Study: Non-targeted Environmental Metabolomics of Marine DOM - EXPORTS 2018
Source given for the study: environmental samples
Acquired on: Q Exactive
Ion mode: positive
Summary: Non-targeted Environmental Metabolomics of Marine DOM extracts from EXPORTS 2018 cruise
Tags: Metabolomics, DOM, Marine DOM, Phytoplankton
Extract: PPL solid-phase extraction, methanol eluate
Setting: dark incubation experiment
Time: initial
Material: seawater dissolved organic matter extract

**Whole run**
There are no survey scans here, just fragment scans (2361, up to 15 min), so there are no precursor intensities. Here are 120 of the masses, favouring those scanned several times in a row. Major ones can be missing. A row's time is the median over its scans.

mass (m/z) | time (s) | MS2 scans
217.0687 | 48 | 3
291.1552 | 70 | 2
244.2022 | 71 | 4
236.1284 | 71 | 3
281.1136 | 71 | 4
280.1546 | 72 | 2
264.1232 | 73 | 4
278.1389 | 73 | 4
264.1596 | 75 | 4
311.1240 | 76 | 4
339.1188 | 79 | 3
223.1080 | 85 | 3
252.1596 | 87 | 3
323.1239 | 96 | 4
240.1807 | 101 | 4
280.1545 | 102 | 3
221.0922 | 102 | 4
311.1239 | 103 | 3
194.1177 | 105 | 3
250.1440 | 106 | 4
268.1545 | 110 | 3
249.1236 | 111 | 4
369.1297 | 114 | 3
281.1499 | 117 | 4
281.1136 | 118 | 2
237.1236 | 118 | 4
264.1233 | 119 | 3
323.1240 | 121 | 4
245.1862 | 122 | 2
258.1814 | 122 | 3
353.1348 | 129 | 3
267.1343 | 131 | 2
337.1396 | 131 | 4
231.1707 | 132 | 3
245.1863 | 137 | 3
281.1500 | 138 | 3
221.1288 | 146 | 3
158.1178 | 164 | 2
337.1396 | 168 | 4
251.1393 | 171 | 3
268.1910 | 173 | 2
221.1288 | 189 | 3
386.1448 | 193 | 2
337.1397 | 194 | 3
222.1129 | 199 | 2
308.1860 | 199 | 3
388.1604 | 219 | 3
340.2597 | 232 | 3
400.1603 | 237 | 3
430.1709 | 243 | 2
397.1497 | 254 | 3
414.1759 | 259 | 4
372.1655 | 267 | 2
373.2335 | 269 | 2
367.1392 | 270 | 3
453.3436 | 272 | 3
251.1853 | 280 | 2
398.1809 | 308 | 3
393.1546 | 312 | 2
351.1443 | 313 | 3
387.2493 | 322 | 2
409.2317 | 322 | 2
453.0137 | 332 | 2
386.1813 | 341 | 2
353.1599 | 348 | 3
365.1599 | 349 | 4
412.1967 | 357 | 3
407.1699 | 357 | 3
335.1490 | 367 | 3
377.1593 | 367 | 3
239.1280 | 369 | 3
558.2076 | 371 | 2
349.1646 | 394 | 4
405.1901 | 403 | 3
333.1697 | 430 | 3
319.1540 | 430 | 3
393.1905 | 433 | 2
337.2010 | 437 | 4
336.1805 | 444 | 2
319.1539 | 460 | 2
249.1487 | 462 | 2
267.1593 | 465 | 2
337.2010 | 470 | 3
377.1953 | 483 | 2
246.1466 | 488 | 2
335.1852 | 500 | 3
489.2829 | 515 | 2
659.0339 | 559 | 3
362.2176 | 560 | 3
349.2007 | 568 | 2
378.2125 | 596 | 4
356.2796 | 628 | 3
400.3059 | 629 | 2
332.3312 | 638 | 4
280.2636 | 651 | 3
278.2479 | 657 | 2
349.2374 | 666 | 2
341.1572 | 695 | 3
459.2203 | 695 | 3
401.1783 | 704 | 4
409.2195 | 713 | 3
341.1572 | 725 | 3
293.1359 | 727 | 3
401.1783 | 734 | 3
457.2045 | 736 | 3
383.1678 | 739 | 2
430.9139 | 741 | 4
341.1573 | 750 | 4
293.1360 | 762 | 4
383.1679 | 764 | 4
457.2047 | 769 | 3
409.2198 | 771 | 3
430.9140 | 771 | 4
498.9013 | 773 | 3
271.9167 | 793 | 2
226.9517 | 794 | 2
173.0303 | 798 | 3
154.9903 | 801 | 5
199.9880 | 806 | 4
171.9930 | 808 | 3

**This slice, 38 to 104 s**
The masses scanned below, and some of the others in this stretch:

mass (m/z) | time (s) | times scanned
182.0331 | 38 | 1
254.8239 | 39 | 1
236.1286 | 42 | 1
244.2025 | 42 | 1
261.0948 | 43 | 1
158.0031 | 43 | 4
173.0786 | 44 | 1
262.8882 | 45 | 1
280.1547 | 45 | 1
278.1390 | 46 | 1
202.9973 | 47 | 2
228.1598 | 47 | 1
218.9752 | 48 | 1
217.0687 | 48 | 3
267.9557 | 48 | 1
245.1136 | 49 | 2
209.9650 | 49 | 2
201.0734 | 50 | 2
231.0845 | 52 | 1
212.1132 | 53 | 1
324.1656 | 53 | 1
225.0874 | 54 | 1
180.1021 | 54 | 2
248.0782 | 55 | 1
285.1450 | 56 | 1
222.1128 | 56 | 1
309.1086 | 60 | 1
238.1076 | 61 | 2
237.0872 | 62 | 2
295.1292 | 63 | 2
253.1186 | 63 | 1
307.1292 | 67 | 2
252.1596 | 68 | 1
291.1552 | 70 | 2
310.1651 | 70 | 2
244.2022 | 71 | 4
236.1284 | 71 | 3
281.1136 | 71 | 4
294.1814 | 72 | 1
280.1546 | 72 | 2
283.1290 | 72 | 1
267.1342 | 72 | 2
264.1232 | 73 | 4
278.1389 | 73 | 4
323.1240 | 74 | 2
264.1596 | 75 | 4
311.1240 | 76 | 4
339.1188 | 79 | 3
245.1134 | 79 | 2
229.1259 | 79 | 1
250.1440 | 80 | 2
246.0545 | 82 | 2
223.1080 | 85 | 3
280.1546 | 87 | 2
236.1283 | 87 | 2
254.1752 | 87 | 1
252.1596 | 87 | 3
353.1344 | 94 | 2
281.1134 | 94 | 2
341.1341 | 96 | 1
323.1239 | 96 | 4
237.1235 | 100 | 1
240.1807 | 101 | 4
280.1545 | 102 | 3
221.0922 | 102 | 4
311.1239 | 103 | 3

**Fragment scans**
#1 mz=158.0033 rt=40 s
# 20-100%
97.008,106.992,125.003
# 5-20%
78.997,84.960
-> Likely calcium adduct ion: CaC6H4N3+.

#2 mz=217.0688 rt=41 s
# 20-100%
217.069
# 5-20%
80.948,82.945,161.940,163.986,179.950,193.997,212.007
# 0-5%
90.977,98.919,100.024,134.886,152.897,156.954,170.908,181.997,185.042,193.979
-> Likely inorganic or metal-containing ion. This scan alone may not settle the call.

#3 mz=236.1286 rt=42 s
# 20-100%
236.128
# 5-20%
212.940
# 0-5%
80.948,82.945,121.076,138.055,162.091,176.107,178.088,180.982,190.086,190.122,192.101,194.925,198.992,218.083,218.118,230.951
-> Tentative composition C13H18NO3+. This scan alone may not settle the call.

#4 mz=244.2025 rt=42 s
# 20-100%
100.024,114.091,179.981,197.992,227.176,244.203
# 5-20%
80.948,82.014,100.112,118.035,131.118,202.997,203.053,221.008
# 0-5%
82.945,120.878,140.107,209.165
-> Tentative composition C12H26N3O2+. This scan alone may not settle the call. Some main peaks are unassigned, so the spectrum may be mixed.

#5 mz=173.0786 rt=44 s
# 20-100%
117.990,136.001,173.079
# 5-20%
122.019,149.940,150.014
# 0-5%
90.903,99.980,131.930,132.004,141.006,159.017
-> Tentative composition C6H14NaO4+. This spectrum alone may not be enough to confirm it. Some main peaks are unassigned, so the spectrum may be mixed.

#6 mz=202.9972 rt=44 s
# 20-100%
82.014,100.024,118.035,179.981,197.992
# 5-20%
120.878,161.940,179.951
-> Likely magnesium adduct ion: MgC4H7N2O4S+.

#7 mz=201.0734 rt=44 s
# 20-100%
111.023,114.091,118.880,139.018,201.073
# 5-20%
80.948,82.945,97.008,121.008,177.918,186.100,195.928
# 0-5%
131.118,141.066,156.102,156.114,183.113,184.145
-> Tentative composition C7H14NaO5+. This spectrum alone may not be enough to confirm it.

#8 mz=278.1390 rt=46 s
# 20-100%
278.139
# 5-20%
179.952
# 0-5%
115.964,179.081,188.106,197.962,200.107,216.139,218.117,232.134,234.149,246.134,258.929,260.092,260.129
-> The ion is C15H20NO4+. This scan alone may not settle the call.

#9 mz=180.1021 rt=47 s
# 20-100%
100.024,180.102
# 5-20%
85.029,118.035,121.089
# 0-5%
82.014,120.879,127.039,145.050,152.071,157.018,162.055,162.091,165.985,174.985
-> The ion is C10H14NO2+. This scan alone may not settle the call.

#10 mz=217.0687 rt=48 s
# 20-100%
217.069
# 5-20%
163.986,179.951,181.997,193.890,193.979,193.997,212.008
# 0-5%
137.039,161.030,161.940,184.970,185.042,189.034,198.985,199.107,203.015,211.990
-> Tentative composition C7H14NaO6+. This ion alone may not settle the call.

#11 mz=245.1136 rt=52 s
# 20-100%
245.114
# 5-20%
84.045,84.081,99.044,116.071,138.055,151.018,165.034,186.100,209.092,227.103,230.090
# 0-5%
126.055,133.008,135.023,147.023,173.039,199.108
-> Tentative composition C10H17N2O5+. This scan alone may not settle the call.
Assigned peaks: m/z 245.114 precursor | m/z 230.090 C9H14N2O5+• | m/z 227.103 C10H15N2O4+ (loss of H2O) | m/z 209.092 C10H13N2O3+ (loss of 2 H2O) | m/z 199.108 C9H15N2O3+ (loss of CH2O2) | m/z 138.055 C7H8NO2+ (loss of C3H9NO3) | m/z 126.055 C6H8NO2+ (loss of C4H9NO3) | m/z 116.071 C5H10NO2+ (loss of C5H7NO3) | m/z 99.044 C5H7O2+ (loss of C5H10N2O3) | m/z 84.081 C5H10N+ (loss of C5H7NO5) | m/z 84.045 C4H6NO+ (loss of C6H11NO4)

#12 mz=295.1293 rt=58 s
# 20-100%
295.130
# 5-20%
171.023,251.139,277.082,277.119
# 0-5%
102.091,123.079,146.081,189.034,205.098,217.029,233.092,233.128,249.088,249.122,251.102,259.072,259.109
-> The ion is C14H19N2O5+.
Assigned peaks: m/z 295.130 precursor | m/z 277.119 C14H17N2O4+ (loss of H2O) | m/z 259.109 C14H15N2O3+ (loss of 2 H2O) | m/z 251.139 C13H19N2O3+ (loss of CO2) | m/z 251.102 C12H15N2O4+ (loss of C2H4O) | m/z 249.088 C12H13N2O4+ (loss of C2H6O) | m/z 233.128 C13H17N2O2+ (loss of CH2O3) | m/z 233.092 C12H13N2O3+ (loss of C2H6O2) | m/z 205.098 C11H13N2O2+ (loss of C3H6O3) | m/z 146.081 C6H12NO3+ (loss of C8H7NO2) | m/z 102.091 C5H12NO+ (loss of C9H7NO4)

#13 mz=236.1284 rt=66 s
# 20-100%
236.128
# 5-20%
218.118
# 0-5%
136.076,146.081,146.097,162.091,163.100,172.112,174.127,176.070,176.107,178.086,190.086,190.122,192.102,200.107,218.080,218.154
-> Ion C13H18NO3+, likely [M+H]+ of C13H17NO3; structure open.
Assigned peaks: m/z 236.128 precursor | m/z 218.118 C13H16NO2+ (loss of H2O) | m/z 200.107 C13H14NO+ (loss of 2 H2O) | m/z 192.102 C11H14NO2+ (loss of C2H4O) | m/z 190.122 C12H16NO+ (loss of CH2O2) | m/z 190.086 C11H12NO2+ (loss of C2H6O) | m/z 178.086 C10H12NO2+ (loss of C3H6O) | m/z 176.107 C11H14NO+ (loss of C2H4O2) | m/z 176.070 C10H10NO2+ (loss of C3H8O) | m/z 174.127 C12H16N+ (loss of CH2O3) | m/z 172.112 C12H14N+ (loss of CH2O2 + H2O) | m/z 163.100 C10H13NO+• | m/z 162.091 C10H12NO+ (loss of C3H6O2) | m/z 146.097 C10H12N+ (loss of C3H6O3) | m/z 146.081 C6H12NO3+ (loss of C7H6) | m/z 136.076 C8H10NO+ (loss of C5H8O2)
Chance of each structure for C13H17NO3 [M+H]+: Virosine B, O=C1C=C2CC3C(O)CC2(O1)C1CCCCN31 (0.17) | O=C1C=C2CC(O)C3CC2(O1)C1CCCCN31 (0.04) | O=C1C=C2C(O)CC3CC2(O1)C1CCCCN31 (0.03) | not listed (0.76)

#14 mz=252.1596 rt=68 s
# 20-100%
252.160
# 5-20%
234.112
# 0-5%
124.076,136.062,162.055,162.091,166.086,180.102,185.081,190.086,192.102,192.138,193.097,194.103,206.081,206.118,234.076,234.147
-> Tentative composition C14H22NO3+.

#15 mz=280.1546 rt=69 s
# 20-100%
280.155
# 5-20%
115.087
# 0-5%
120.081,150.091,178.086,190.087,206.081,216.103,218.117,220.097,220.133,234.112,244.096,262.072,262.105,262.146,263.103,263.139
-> Tentative composition C15H22NO4+.

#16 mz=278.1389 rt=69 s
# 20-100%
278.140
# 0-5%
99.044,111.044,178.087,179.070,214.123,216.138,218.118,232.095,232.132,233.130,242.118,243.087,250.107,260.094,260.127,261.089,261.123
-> The ion is C15H20NO4+. This scan alone may not settle the call.
Assigned peaks: m/z 278.140 precursor | m/z 250.107 C13H16NO4+ (loss of C2H4) | m/z 242.118 C15H16NO2+ (loss of 2 H2O) | m/z 218.118 C13H16NO2+ (loss of C2H4O2) | m/z 216.138 C14H18NO+ (loss of CH2O3) | m/z 214.123 C14H16NO+ (loss of CH2O2 + H2O) | m/z 179.070 C10H11O3+ (loss of C5H9NO) | m/z 178.087 C10H12NO2+ (loss of C5H8O2) | m/z 111.044 C6H7O2+ (loss of C9H13NO2) | m/z 99.044 C5H7O2+ (loss of C10H13NO2)

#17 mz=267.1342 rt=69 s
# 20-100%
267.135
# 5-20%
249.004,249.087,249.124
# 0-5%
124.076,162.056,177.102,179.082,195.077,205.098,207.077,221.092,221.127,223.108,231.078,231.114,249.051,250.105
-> Tentative composition C13H19N2O4+.
Assigned peaks: m/z 267.135 precursor | m/z 249.124 C13H17N2O3+ (loss of H2O) | m/z 223.108 C11H15N2O3+ (loss of C2H4O) | m/z 221.092 C11H13N2O3+ (loss of C2H6O) | m/z 207.077 C10H11N2O3+ (loss of C3H8O) | m/z 205.098 C11H13N2O2+ (loss of C2H6O2) | m/z 195.077 C9H11N2O3+ (loss of C4H8O) | m/z 179.082 C9H11N2O2+ (loss of C4H8O2) | m/z 177.102 C10H13N2O+ (loss of C3H6O3) | m/z 162.056 C9H8NO2+ (loss of C4H11NO2) | m/z 124.076 C7H10NO+ (loss of C6H9NO3)

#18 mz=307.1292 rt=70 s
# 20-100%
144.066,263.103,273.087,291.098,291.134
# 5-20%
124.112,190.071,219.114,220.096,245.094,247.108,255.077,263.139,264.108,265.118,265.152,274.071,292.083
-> Tentative composition C15H19N2O5+. This scan alone may not settle the call.
Assigned peaks: m/z 291.098 C14H15N2O5+ (loss of CH4) | m/z 273.087 C14H13N2O4+ | m/z 265.118 C13H17N2O4+ (loss of C2H2O) | m/z 263.139 C14H19N2O3+ (loss of CO2) | m/z 263.103 C13H15N2O4+ (loss of C2H4O) | m/z 255.077 C14H11N2O3+ | m/z 247.108 C13H15N2O3+ (loss of C2H4O2) | m/z 219.114 C12H15N2O2+ (loss of C3H4O3) | m/z 190.071 C7H12NO5+ (loss of C8H7N) | m/z 144.066 C6H10NO3+ (loss of C9H9NO2) | m/z 124.112 C8H14N+ (loss of C7H5NO5)

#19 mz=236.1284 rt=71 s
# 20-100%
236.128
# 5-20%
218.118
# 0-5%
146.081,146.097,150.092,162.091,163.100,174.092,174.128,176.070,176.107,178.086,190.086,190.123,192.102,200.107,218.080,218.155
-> Ion C13H18NO3+, likely [M+H]+ of C13H17NO3; structure open.
Assigned peaks: m/z 236.128 precursor | m/z 218.118 C13H16NO2+ (loss of H2O) | m/z 200.107 C13H14NO+ (loss of 2 H2O) | m/z 192.102 C11H14NO2+ (loss of C2H4O) | m/z 190.123 C12H16NO+ (loss of CH2O2) | m/z 190.086 C11H12NO2+ (loss of C2H6O) | m/z 178.086 C10H12NO2+ (loss of C3H6O) | m/z 176.107 C11H14NO+ (loss of C2H4O2) | m/z 176.070 C10H10NO2+ (loss of C3H8O) | m/z 174.128 C12H16N+ (loss of CH2O3) | m/z 174.092 C11H12NO+ (loss of C2H6O2) | m/z 163.100 C10H13NO+• | m/z 162.091 C10H12NO+ (loss of C3H6O2) | m/z 150.092 C9H12NO+ (loss of C4H6O2) | m/z 146.097 C10H12N+ (loss of C3H6O3) | m/z 146.081 C6H12NO3+ (loss of C7H6)
Chance of each structure for C13H17NO3 [M+H]+: Virosine B, O=C1C=C2CC3C(O)CC2(O1)C1CCCCN31 (0.17) | O=C1C=C2CC(O)C3CC2(O1)C1CCCCN31 (0.04) | O=C1C=C2C(O)CC3CC2(O1)C1CCCCN31 (0.03) | not listed (0.76)

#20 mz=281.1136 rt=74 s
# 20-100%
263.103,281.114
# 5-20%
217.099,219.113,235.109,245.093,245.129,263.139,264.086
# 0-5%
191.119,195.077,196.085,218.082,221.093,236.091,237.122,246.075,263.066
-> The ion is C13H17N2O5+. This scan alone may not settle the call.
Assigned peaks: m/z 281.114 precursor | m/z 264.086 C13H14NO5+ (loss of NH3) | m/z 263.103 C13H15N2O4+ (loss of H2O) | m/z 246.075 C13H12NO4+ (loss of H2O + NH3) | m/z 245.093 C13H13N2O3+ (loss of 2 H2O) | m/z 236.091 C12H14NO4+ (loss of CH3NO) | m/z 235.109 C12H15N2O3+ (loss of CH2O2) | m/z 221.093 C11H13N2O3+ (loss of C2H4O2) | m/z 219.113 C12H15N2O2+ (loss of CH2O3) | m/z 218.082 C12H12NO3+ (loss of CH5NO2) | m/z 195.077 C9H11N2O3+ (loss of C4H6O2) | m/z 191.119 C11H15N2O+ (loss of C2H2O4)

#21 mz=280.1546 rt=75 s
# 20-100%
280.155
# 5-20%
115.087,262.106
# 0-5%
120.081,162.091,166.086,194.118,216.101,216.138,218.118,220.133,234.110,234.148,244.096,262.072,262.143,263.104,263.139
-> Tentative composition C15H22NO4+.

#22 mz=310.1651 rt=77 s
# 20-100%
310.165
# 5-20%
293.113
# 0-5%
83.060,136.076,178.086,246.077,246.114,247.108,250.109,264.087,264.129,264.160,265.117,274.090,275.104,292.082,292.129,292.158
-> Tentative composition C16H24NO5+. This ion alone may not settle the call.

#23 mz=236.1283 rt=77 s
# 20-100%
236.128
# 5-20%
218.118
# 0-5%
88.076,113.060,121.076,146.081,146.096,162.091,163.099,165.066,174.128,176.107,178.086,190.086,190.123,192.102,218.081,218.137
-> Ion C13H18NO3+, likely [M+H]+ of C13H17NO3; structure open.
Assigned peaks: m/z 236.128 precursor | m/z 218.118 C13H16NO2+ (loss of H2O) | m/z 192.102 C11H14NO2+ (loss of C2H4O) | m/z 190.123 C12H16NO+ (loss of CH2O2) | m/z 190.086 C11H12NO2+ (loss of C2H6O) | m/z 178.086 C10H12NO2+ (loss of C3H6O) | m/z 176.107 C11H14NO+ (loss of C2H4O2) | m/z 174.128 C12H16N+ (loss of CH2O3) | m/z 163.099 C10H13NO+• | m/z 162.091 C10H12NO+ (loss of C3H6O2) | m/z 146.096 C10H12N+ (loss of C3H6O3) | m/z 146.081 C6H12NO3+ (loss of C7H6) | m/z 113.060 C6H9O2+ (loss of C7H9NO) | m/z 88.076 C4H10NO+ (loss of C9H8O2)
Chance of each structure for C13H17NO3 [M+H]+: Virosine B, O=C1C=C2CC3C(O)CC2(O1)C1CCCCN31 (0.08) | O=C1C=C2CC(O)C3CC2(O1)C1CCCCN31 (0.04) | O=C1C=C2C(O)CC3CC2(O1)C1CCCCN31 (0.03) | not listed (0.85)

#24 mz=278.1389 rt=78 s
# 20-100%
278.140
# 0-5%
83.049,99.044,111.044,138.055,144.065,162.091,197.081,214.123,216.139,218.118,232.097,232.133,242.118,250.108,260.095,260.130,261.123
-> Tentative composition C15H20NO4+.
Assigned peaks: m/z 278.140 precursor | m/z 250.108 C13H16NO4+ (loss of C2H4) | m/z 242.118 C15H16NO2+ (loss of 2 H2O) | m/z 232.133 C14H18NO2+ (loss of CH2O2) | m/z 232.097 C13H14NO3+ (loss of C2H6O) | m/z 218.118 C13H16NO2+ (loss of C2H4O2) | m/z 216.139 C14H18NO+ (loss of CH2O3) | m/z 214.123 C14H16NO+ (loss of CH2O2 + H2O) | m/z 197.081 C10H13O4+ (loss of C5H7N) | m/z 162.091 C10H12NO+ (loss of C5H8O3) | m/z 144.065 C6H10NO3+ (loss of C9H10O) | m/z 138.055 C7H8NO2+ (loss of C8H12O2) | m/z 111.044 C6H7O2+ (loss of C9H13NO2) | m/z 99.044 C5H7O2+ (loss of C10H13NO2) | m/z 83.049 C5H7O+ (loss of C10H13NO3)

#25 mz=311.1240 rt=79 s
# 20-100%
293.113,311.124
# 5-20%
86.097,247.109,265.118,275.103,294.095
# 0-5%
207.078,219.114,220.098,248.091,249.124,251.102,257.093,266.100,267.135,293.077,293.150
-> Ion C14H19N2O6+, likely [M+H]+ of C14H18N2O6; structure open.
Assigned peaks: m/z 311.124 precursor | m/z 293.113 C14H17N2O5+ (loss of H2O) | m/z 275.103 C14H15N2O4+ (loss of 2 H2O) | m/z 267.135 C13H19N2O4+ (loss of CO2) | m/z 265.118 C13H17N2O4+ (loss of CH2O2) | m/z 257.093 C14H13N2O3+ (loss of 3 H2O) | m/z 251.102 C12H15N2O4+ (loss of C2H4O2) | m/z 249.124 C13H17N2O3+ (loss of CH2O3) | m/z 247.109 C13H15N2O3+ (loss of CH2O2 + H2O) | m/z 220.098 C12H14NO3+ (loss of C2H5NO3) | m/z 86.097 C5H12N+

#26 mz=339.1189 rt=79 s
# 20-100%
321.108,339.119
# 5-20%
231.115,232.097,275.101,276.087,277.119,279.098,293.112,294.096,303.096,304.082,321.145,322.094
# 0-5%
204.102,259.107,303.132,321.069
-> Ion C15H19N2O7+, likely [M+H]+ of C15H18N2O7; structure open.

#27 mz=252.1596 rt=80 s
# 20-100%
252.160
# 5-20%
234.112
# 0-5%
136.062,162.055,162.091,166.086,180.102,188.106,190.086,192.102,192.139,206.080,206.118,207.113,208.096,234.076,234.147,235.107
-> Tentative composition C14H22NO3+.

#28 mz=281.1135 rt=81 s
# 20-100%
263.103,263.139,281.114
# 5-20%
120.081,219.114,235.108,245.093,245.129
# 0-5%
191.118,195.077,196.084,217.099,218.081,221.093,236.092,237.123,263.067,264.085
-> Ion C13H17N2O5+, likely [M+H]+ of C13H16N2O5; structure open.
Assigned peaks: m/z 281.114 precursor | m/z 263.103 C13H15N2O4+ (loss of H2O) | m/z 245.093 C13H13N2O3+ (loss of 2 H2O) | m/z 237.123 C12H17N2O3+ (loss of CO2) | m/z 236.092 C12H14NO4+ (loss of CH3NO) | m/z 235.108 C12H15N2O3+ (loss of CH2O2) | m/z 221.093 C11H13N2O3+ (loss of C2H4O2) | m/z 219.114 C12H15N2O2+ (loss of CH2O3) | m/z 218.081 C12H12NO3+ (loss of CH5NO2) | m/z 196.084 C9H12N2O3+• | m/z 195.077 C9H11N2O3+ (loss of C4H6O2) | m/z 191.118 C11H15N2O+ (loss of C2H2O4) | m/z 120.081 C8H10N+ (loss of C5H7NO5)

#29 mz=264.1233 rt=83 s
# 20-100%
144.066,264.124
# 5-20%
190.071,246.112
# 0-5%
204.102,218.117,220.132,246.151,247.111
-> Ion C14H18NO4+, likely [M+H]+ of C14H17NO4; structure open.
Assigned peaks: m/z 264.124 precursor | m/z 218.117 C13H16NO2+ (loss of CH2O2) | m/z 204.102 C12H14NO2+ (loss of C2H4O2) | m/z 144.066 C6H10NO3+ (loss of C8H8O)
Chance of each structure for C14H17NO4 [M+H]+: 2-morpholin-4-yl-4-oxo-4-phenylbutanoic acid, O=C(CC(C(=O)O)N1CCOCC1)c1ccccc1 (0.31) | not listed (0.69)

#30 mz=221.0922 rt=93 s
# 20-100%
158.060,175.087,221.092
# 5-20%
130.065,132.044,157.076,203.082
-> The ion is C11H13N2O3+. Likely class: Indoles and derivatives.
Assigned peaks: m/z 221.092 precursor | m/z 203.082 C11H11N2O2+ (loss of H2O) | m/z 175.087 C10H11N2O+ (loss of CH2O2) | m/z 158.060 C10H8NO+ (loss of CH5NO2) | m/z 157.076 C10H9N2+ (loss of CH2O2 + H2O) | m/z 132.044 C8H6NO+ (loss of C3H7NO2) | m/z 130.065 C9H8N+ (loss of C2H5NO3)

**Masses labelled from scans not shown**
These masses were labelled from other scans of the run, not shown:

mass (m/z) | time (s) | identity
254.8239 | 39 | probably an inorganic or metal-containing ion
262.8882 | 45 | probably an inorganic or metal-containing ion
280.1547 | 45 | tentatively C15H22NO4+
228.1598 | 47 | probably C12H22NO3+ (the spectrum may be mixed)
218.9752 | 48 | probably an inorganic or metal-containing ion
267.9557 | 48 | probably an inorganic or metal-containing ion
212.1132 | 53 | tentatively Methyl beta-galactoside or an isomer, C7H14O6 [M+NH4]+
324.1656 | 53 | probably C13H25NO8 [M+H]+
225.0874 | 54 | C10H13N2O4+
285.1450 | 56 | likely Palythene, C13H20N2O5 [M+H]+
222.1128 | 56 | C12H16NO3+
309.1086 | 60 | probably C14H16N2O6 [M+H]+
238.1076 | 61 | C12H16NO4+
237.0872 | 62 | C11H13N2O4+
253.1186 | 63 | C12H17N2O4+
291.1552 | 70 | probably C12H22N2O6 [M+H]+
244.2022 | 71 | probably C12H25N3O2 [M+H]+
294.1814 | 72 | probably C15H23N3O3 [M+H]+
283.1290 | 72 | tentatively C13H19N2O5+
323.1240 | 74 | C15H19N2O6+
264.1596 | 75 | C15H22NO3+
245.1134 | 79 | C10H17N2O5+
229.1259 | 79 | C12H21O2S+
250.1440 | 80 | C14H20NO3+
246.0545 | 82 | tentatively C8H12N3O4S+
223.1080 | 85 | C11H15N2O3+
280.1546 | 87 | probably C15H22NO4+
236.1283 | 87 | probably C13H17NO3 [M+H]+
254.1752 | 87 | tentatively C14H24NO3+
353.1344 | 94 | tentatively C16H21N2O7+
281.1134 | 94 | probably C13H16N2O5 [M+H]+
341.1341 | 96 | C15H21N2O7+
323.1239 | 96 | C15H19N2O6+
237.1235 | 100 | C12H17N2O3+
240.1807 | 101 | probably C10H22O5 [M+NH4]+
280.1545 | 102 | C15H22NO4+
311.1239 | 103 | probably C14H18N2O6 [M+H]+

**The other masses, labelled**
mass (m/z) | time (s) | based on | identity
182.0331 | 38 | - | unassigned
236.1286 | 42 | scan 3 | tentatively C13H18NO3+
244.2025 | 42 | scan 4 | tentatively C12H26N3O2+ (the spectrum may be mixed)
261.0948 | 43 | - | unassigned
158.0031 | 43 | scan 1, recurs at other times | probably a calcium adduct ion (perhaps background, or a peak's tail)
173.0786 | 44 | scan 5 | tentatively C6H14NaO4+ (the spectrum may be mixed)
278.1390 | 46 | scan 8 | probably C15H20NO4+
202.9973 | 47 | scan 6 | probably a magnesium adduct ion
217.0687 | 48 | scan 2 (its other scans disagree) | probably an inorganic or metal-containing ion
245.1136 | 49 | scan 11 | tentatively C10H17N2O5+
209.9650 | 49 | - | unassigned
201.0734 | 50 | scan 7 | tentatively C7H14NaO5+
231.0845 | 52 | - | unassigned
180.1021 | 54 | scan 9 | probably C10H14NO2+
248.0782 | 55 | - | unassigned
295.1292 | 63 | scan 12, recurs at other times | C14H19N2O5+ (perhaps background, or a peak's tail)
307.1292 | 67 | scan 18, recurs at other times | tentatively C15H19N2O5+ (perhaps background, or a peak's tail)
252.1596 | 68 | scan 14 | tentatively C14H22NO3+
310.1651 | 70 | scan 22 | tentatively C16H24NO5+
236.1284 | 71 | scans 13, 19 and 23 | probably C13H17NO3 [M+H]+
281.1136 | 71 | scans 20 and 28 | probably C13H16N2O5 [M+H]+
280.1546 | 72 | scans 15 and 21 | tentatively C15H22NO4+
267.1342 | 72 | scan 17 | tentatively C13H19N2O4+
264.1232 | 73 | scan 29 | probably C14H17NO4 [M+H]+
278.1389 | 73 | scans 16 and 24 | probably C15H20NO4+
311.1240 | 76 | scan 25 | probably C14H18N2O6 [M+H]+
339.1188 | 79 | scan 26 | probably C15H18N2O7 [M+H]+
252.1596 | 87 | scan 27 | tentatively C14H22NO3+
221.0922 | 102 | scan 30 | C11H13N2O3+